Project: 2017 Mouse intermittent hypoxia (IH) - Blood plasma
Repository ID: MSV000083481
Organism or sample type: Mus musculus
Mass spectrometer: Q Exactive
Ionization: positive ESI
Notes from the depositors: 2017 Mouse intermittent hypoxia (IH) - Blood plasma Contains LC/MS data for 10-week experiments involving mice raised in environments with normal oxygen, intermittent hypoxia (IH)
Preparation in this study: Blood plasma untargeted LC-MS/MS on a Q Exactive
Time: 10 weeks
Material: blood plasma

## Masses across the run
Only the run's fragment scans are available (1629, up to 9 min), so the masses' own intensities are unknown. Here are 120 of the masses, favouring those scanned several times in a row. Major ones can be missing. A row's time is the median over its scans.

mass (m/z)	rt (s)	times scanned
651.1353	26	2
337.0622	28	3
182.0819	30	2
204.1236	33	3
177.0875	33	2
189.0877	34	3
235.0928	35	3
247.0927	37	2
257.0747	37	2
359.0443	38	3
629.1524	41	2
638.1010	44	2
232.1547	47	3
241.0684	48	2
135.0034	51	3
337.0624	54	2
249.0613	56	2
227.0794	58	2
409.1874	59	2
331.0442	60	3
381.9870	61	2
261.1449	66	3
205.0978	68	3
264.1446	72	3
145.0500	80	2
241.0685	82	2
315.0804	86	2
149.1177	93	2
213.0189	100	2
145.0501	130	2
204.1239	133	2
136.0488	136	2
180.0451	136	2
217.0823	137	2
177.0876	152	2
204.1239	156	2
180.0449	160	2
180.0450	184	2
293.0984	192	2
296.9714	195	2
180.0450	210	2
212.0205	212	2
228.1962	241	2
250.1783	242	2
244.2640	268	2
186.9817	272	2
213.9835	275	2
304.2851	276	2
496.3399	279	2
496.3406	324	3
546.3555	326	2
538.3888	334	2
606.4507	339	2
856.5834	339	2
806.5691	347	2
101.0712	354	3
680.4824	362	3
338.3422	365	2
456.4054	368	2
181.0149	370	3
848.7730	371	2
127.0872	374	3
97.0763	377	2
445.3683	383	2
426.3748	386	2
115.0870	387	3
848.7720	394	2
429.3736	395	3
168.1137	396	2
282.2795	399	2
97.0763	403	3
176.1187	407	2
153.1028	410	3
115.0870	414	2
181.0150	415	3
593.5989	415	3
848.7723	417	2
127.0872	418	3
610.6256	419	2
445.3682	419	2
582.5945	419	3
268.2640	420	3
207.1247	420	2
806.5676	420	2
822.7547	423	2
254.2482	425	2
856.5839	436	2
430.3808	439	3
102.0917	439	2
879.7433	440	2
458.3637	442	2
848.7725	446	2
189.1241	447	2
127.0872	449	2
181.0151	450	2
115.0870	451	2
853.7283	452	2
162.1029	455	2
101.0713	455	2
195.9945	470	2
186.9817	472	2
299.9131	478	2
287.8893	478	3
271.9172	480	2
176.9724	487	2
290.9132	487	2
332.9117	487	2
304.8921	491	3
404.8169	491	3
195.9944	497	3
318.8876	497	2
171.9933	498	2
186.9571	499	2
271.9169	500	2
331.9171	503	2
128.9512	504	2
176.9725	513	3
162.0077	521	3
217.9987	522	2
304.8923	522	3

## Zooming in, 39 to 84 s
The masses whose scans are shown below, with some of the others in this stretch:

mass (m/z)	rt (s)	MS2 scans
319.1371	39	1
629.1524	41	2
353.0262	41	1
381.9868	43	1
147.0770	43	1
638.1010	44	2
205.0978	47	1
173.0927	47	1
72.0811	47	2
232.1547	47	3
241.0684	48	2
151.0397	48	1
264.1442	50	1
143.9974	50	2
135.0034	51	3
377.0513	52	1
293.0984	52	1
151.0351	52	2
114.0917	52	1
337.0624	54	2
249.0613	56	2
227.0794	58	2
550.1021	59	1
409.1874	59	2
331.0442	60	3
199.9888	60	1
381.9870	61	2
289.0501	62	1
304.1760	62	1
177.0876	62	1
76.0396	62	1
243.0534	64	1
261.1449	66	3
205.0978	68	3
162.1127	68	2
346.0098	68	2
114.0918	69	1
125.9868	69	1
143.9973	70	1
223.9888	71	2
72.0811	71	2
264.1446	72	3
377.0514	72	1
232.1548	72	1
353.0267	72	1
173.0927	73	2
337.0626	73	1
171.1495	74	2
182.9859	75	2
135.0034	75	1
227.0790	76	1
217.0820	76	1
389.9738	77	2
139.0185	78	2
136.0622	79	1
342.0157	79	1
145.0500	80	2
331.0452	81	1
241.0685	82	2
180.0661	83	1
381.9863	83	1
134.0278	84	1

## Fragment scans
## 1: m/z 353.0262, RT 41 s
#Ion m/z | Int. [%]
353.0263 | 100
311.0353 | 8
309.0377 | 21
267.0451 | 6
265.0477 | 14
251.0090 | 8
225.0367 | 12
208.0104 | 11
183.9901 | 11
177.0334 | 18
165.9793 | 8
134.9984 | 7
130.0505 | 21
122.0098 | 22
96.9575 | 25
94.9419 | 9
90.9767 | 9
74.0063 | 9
Likely calcium adduct ion: CaC10H14N2O8Na+. A better scan would help confirm this.

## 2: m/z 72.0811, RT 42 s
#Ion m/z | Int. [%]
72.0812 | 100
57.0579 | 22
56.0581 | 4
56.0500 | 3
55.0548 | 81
Ion formula probably C4H10N+.
Annotated peaks:
- 72.0812 precursor
- 55.0548 C4H7+

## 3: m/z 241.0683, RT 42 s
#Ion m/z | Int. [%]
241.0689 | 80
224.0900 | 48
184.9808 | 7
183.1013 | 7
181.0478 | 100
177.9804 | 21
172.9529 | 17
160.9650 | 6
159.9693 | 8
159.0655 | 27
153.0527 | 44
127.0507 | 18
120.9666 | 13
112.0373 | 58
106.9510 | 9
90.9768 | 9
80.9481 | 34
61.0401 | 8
Ion C9H14NaO6+, likely [M+Na]+ of C9H14O6; structure open.

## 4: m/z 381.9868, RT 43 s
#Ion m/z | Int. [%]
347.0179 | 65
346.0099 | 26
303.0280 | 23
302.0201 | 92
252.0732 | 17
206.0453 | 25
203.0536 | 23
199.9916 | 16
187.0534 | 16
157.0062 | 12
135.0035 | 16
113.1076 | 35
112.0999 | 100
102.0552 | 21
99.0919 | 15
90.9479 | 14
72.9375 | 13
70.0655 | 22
Losses from the precursor: HCl to 346.0099, HPO3 to 302.0201. Fragments with one fitting formula: 113.1076 C6H13N2+, 102.0552 C4H8NO2+, 99.0919 C5H11N2+, 70.0655 C4H8N+. Formula: undetermined. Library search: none.

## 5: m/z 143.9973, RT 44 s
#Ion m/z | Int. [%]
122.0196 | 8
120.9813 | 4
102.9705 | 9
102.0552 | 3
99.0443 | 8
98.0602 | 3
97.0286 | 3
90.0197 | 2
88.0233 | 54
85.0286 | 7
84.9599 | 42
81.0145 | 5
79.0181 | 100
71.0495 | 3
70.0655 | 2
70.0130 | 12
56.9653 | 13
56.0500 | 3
Fragments with one fitting formula: 79.0181 C5H3O+. Formula: undetermined. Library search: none.

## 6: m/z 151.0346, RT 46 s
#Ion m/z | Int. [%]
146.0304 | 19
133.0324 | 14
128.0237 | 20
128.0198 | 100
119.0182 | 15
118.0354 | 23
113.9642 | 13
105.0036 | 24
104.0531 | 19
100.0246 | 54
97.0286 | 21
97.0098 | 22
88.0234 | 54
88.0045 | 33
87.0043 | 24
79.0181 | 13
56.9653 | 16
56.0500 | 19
Formula: undetermined. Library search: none.

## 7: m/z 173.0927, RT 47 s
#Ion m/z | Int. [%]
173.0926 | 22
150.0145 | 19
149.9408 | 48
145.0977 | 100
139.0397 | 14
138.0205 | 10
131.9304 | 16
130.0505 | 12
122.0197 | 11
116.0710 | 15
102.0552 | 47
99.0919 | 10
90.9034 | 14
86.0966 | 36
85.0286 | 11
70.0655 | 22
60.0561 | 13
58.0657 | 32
Ion formula probably C7H13N2O3+.
Annotated peaks:
- 173.0926 precursor
- 145.0977 C6H13N2O2+
- 130.0505 C5H8NO3+
- 116.0710 C5H10NO2+
- 102.0552 C4H8NO2+
- 99.0919 C5H11N2+
- 86.0966 C5H12N+
- 85.0286 C4H5O2+
- 70.0655 C4H8N+
- 58.0657 C3H8N+

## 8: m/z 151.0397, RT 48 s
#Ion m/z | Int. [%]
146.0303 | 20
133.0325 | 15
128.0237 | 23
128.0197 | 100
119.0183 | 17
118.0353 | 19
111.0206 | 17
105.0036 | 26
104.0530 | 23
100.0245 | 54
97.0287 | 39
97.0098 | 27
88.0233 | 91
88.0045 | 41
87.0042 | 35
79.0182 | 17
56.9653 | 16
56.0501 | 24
Fragments with one fitting formula: 79.0182 C5H3O+. Formula: undetermined. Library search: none.

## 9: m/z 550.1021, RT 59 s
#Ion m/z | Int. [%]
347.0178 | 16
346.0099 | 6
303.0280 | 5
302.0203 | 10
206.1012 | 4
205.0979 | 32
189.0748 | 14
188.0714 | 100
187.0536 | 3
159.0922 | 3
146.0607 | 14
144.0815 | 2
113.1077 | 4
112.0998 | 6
Candidate ion formulas, none certain: C16H28N3O14S2+, score 0.15. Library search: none.

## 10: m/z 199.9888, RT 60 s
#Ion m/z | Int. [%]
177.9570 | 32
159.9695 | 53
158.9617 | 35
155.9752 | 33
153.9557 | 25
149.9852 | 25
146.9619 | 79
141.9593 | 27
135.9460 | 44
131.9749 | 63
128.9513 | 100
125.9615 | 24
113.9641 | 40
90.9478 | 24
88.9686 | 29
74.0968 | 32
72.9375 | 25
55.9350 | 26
Likely inorganic or metal-containing ion.

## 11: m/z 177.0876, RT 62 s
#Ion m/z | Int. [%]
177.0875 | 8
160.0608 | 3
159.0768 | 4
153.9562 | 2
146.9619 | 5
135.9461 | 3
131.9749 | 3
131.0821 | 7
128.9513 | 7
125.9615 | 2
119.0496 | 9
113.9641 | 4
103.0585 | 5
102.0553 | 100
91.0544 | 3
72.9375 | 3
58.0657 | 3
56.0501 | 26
Ion C6H13N2O4+, likely [M+H]+ of C6H12N2O4; structure open. A better scan would help confirm this.
Ranked candidates for C6H12N2O4 [M+H]+:
- 41% Ethylenediaminediacetic acid, O=C(O)CNCCNCC(=O)O
- 23% 2-amino-3-(carboxymethylamino)butanoic acid, CC(NCC(=O)O)C(N)C(=O)O
- 5% 2-amino-4-(2-aminoacetyl)oxybutanoic acid, NCC(=O)OCCC(N)C(=O)O
- 31% not listed
Annotated peaks:
- 177.0875 precursor
- 131.0821 C5H11N2O2+
- 102.0553 C4H8NO2+
- 56.0501 C3H6N+

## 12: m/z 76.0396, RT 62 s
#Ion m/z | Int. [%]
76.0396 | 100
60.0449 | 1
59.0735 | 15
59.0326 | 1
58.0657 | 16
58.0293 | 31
Ion formula probably C2H6NO2+.
Ranked candidates for C2H5NO2 [M+H]+:
- 13% Glycine, NCC(=O)O
- 10% 2-hydroxyacetamide, NC(=O)CO
- 5% 2-aminooxiran-2-ol, NC1(O)CO1
- 4% 3-aminooxiran-2-ol, NC1OC1O
- 4% Acetohydroxamic acid, CC(=O)NO
- 64% not listed
Annotated peaks:
- 76.0396 precursor
- 58.0293 C2H4NO+

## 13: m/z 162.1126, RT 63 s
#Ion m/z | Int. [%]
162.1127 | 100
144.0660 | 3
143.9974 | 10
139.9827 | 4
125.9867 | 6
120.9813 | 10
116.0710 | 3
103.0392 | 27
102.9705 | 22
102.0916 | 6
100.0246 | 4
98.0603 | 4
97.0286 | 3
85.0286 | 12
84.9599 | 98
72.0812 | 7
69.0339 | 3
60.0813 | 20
Ion formula C7H16NO3+; adduct and structure open.

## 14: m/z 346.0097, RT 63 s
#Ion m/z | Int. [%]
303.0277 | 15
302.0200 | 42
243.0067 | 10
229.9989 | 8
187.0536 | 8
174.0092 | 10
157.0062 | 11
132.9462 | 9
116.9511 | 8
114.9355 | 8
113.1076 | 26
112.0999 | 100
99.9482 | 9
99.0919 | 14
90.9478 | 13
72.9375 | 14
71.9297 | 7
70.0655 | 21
Likely iron adduct ion: FeC10H14N2O8+.

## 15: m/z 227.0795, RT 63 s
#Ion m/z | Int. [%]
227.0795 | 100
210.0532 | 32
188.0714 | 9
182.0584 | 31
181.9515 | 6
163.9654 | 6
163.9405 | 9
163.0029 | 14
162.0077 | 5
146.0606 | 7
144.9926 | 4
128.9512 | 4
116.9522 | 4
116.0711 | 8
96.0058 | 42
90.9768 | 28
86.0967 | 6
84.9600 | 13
[M+Na]+ of C11H12N2O2; best candidate, uncertain: Tryptophan, NC(Cc1c[nH]c2ccccc12)C(=O)O. Class: Indoles and derivatives.
Ranked candidates for C11H12N2O2 [M+Na]+:
- 64% Tryptophan, NC(Cc1c[nH]c2ccccc12)C(=O)O
- 36% not listed
Annotated peaks:
- 227.0795 precursor
- 210.0532 C11H9NNaO2+
- 188.0714 C11H10NO2+
- 182.0584 C10H9NNaO+
- 146.0606 C9H8NO+
- 116.0711 C5H10NO2+
- 96.0058 C2H3NNaO2+

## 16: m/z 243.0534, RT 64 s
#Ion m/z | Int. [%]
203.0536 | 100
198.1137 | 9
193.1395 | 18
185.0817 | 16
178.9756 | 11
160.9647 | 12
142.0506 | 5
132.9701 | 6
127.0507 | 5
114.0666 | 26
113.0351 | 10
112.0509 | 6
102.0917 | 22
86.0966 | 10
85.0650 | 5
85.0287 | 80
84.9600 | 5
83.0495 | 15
Ion formula C11H12KN2O2+; adduct and structure open. This ion alone may not settle the call.

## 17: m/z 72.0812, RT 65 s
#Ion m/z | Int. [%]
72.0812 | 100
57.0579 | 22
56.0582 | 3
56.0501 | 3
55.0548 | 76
Ion formula C4H10N+; adduct and structure open.
Annotated peaks:
- 72.0812 precursor
- 55.0548 C4H7+

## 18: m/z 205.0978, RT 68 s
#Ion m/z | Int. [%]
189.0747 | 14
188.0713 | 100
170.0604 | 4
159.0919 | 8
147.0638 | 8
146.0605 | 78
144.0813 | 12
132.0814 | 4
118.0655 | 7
C11H12N2O2, seen as [M+H]+. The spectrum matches Tryptophan, c1ccc2c(CC(N)C(=O)O)c[nH]c2c1 (MSI level 2). Alternative with the same formula: O=C(O)CNCc1c[nH]c2ccccc12.
Annotated peaks:
- 188.0713 C11H10NO2+
- 170.0604 C11H8NO+
- 159.0919 C10H11N2+
- 146.0605 C9H8NO+
- 144.0813 C10H10N+
- 132.0814 C9H10N+
- 118.0655 C8H8N+

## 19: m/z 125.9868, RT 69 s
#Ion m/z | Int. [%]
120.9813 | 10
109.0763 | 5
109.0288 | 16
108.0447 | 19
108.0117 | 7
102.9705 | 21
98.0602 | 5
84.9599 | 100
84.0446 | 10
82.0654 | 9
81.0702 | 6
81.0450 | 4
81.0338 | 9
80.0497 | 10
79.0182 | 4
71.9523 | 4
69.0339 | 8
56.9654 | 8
Likely calcium adduct ion: CaC3H4NO2+.

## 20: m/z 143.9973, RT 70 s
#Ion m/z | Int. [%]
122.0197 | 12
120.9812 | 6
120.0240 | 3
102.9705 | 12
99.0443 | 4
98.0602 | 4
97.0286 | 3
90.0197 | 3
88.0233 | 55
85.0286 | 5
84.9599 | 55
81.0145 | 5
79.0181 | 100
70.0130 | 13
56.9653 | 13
Fragments with one fitting formula: 79.0181 C5H3O+. Formula: undetermined. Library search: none.

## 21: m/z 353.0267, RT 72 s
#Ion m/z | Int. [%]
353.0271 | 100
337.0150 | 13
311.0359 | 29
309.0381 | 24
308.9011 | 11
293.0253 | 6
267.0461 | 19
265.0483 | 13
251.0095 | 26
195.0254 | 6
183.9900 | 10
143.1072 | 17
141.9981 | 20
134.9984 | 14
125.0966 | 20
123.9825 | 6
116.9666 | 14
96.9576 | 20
Losses from the precursor: CO2 to 309.0381. Fragments with one fitting formula: 143.1072 C8H15O2+, 125.0966 C8H13O+. Formula: undetermined. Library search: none.

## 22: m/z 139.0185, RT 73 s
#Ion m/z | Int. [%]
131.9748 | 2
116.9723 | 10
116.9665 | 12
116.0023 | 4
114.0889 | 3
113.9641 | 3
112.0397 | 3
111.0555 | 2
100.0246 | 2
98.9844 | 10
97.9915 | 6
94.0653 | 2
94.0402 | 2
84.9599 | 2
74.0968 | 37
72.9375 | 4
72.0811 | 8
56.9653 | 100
Likely calcium adduct ion: CaC4H7N2O+.

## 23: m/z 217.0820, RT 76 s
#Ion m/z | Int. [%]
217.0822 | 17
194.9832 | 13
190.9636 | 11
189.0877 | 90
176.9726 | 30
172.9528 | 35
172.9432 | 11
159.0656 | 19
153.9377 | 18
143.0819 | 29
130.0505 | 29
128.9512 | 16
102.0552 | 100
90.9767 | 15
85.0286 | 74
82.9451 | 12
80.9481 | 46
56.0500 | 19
Ion C8H13N2O5+, likely [M+H]+ of C8H12N2O5; structure open.
Ranked candidates:
- 18% 2-[4-(carboxymethyl)-3-oxopiperazin-1-yl]acetic acid, O=C(O)CN1CCN(CC(=O)O)C(=O)C1 as [M+H]+
- 7% Ethylenediaminetriacetic acid, O=C(O)CNCCN(CC(=O)O)CC(=O)O as [M+H-H2O]+
- 75% not listed
Annotated peaks:
- 217.0822 precursor
- 189.0877 C7H13N2O4+
- 159.0656 C7H11O4+
- 143.0819 C6H11N2O2+
- 130.0505 C5H8NO3+
- 102.0552 C4H8NO2+
- 85.0286 C4H5O2+
- 56.0500 C3H6N+

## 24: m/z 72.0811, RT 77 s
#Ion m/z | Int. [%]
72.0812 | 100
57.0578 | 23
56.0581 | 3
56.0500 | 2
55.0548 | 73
Ion formula C4H10N+; adduct and structure open.
Annotated peaks:
- 72.0812 precursor
- 55.0548 C4H7+

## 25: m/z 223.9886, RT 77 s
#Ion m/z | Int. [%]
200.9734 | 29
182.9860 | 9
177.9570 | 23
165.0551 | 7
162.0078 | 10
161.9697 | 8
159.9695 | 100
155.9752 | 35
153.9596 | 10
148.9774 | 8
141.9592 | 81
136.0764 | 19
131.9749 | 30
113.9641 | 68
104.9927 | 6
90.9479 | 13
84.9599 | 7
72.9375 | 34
Likely inorganic or metal-containing ion.

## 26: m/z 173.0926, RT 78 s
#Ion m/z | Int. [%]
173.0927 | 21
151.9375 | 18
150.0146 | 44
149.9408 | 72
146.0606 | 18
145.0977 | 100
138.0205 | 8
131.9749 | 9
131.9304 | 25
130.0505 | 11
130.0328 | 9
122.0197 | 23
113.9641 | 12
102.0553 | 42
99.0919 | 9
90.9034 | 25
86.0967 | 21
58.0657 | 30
Ion formula probably C7H13N2O3+. Much of the strong signal is not assigned to this ion.

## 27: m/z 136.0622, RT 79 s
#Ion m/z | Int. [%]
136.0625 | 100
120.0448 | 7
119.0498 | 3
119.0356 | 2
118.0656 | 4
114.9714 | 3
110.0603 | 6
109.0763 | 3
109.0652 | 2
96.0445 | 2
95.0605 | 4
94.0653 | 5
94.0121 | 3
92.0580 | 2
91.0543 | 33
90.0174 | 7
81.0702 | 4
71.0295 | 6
Ion formula probably C5H6N5+.

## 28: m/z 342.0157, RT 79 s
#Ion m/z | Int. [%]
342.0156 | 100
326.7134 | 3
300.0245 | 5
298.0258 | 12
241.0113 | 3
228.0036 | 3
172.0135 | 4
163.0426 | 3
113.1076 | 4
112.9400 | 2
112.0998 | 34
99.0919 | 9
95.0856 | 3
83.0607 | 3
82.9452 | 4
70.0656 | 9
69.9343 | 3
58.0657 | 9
Losses from the precursor: CO2 to 298.0258. Fragments with one fitting formula: 113.1076 C6H13N2+, 99.0919 C5H11N2+, 95.0856 C7H11+, 83.0607 C4H7N2+, 70.0656 C4H8N+, 58.0657 C3H8N+. Formula: undetermined. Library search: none.

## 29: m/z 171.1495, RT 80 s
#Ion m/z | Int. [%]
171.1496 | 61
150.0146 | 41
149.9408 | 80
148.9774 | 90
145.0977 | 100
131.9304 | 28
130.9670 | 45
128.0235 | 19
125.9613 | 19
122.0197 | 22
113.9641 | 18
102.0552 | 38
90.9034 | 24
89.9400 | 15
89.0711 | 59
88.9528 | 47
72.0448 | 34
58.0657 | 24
Ion formula probably C9H19N2O+. Much of the strong signal is not assigned to this ion.

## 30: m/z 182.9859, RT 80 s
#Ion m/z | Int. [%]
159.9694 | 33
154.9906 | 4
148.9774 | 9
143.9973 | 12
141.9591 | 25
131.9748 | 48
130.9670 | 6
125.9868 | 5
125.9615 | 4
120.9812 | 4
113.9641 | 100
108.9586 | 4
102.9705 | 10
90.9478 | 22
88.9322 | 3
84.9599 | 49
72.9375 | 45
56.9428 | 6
Likely inorganic or metal-containing ion.

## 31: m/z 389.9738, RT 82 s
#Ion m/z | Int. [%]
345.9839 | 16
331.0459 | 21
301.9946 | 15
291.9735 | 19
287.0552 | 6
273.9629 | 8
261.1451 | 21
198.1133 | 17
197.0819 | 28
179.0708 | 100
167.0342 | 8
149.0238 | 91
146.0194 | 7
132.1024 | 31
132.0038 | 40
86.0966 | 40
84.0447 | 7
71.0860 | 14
Losses from the precursor: CO2 to 345.9839. Fragments with one fitting formula: 132.1024 C6H14NO2+, 86.0966 C5H12N+, 84.0447 C4H6NO+, 71.0860 C5H11+. Formula: undetermined. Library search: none.

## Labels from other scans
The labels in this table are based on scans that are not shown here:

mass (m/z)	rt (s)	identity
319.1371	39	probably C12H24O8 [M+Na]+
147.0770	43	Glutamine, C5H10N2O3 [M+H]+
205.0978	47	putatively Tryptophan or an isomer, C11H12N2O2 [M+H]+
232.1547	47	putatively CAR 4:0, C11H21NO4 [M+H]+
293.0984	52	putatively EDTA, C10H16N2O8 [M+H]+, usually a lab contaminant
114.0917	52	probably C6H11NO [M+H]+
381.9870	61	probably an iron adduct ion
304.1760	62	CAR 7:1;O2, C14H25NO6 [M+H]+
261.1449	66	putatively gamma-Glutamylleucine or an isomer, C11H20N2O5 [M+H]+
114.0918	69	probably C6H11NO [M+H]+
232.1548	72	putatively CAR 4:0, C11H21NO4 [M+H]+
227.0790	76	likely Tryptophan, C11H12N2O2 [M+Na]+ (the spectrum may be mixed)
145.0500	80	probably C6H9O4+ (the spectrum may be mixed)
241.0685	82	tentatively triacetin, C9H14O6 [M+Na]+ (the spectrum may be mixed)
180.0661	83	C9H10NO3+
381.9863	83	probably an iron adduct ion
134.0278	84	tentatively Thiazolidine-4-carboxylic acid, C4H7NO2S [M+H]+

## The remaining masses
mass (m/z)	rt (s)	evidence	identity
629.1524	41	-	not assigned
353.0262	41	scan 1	probably a calcium adduct ion
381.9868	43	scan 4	not assigned
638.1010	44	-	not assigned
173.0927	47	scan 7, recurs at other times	tentatively C7H13N2O3+ (perhaps background, or a peak's tail)
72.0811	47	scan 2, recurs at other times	tentatively C4H10N+ (perhaps background, or a peak's tail)
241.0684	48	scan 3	probably C9H14O6 [M+Na]+
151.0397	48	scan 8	not assigned
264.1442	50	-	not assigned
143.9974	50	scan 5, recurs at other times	not assigned (perhaps background, or a peak's tail)
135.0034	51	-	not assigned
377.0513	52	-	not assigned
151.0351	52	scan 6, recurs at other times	not assigned (perhaps background, or a peak's tail)
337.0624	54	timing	probably [M+2Na-H]+ of the molecule that gives 293.0984 (putatively EDTA), usually a lab contaminant
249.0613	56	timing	probably [M+2Na-H]+ of the molecule that gives 227.0794 (tentatively Tryptophan)
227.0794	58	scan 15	tentatively Tryptophan, C11H12N2O2 [M+Na]+
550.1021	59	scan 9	not assigned
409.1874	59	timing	probably [2M+H]+ of the molecule that gives 227.0794 (tentatively Tryptophan)
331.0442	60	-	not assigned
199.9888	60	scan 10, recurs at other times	probably an inorganic or metal-containing ion (perhaps background, or a peak's tail)
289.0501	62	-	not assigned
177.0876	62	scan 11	probably C6H12N2O4 [M+H]+
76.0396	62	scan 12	tentatively C2H6NO2+
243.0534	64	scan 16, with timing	probably [M+K]+ of the molecule that gives 205.0978 (putatively Tryptophan or an isomer)
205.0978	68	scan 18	putatively Tryptophan or an isomer, C11H12N2O2 [M+H]+
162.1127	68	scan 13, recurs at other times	probably C7H16NO3+ (perhaps background, or a peak's tail)
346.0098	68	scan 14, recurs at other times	probably an iron adduct ion (perhaps background, or a peak's tail)
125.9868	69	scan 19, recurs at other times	probably a calcium adduct ion (perhaps background, or a peak's tail)
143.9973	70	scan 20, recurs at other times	not assigned (perhaps background, or a peak's tail)
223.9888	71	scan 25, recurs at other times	probably an inorganic or metal-containing ion (perhaps background, or a peak's tail)
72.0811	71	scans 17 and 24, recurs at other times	C4H10N+ (perhaps background, or a peak's tail)
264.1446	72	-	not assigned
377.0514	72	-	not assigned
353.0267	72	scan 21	not assigned
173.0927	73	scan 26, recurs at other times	tentatively C7H13N2O3+ (the spectrum may be mixed) (perhaps background, or a peak's tail)
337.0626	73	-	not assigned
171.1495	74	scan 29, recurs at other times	tentatively C9H19N2O+ (the spectrum may be mixed) (perhaps background, or a peak's tail)
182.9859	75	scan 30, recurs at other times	probably an inorganic or metal-containing ion (perhaps background, or a peak's tail)
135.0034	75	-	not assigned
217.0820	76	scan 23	probably C8H12N2O5 [M+H]+
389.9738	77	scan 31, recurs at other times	not assigned (perhaps background, or a peak's tail)
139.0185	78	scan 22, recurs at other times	probably a calcium adduct ion (perhaps background, or a peak's tail)
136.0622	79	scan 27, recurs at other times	tentatively C5H6N5+ (perhaps background, or a peak's tail)
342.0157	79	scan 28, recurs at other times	not assigned (perhaps background, or a peak's tail)
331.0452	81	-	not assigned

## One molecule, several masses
- At 52 s, 2 masses probably come from one molecule, putatively EDTA (C10H16N2O8), usually a lab contaminant: 293.0984 [M+H]+ and 337.0624 [M+2Na-H]+.
- At 58 s, 3 masses probably come from one molecule, tentatively Tryptophan (C11H12N2O2): 227.0794 [M+Na]+, 249.0613 [M+2Na-H]+ and 409.1874 [2M+H]+.
- At 68 s, 2 masses probably come from one molecule, putatively Tryptophan or an isomer (C11H12N2O2): 205.0978 [M+H]+ and 243.0534 [M+K]+.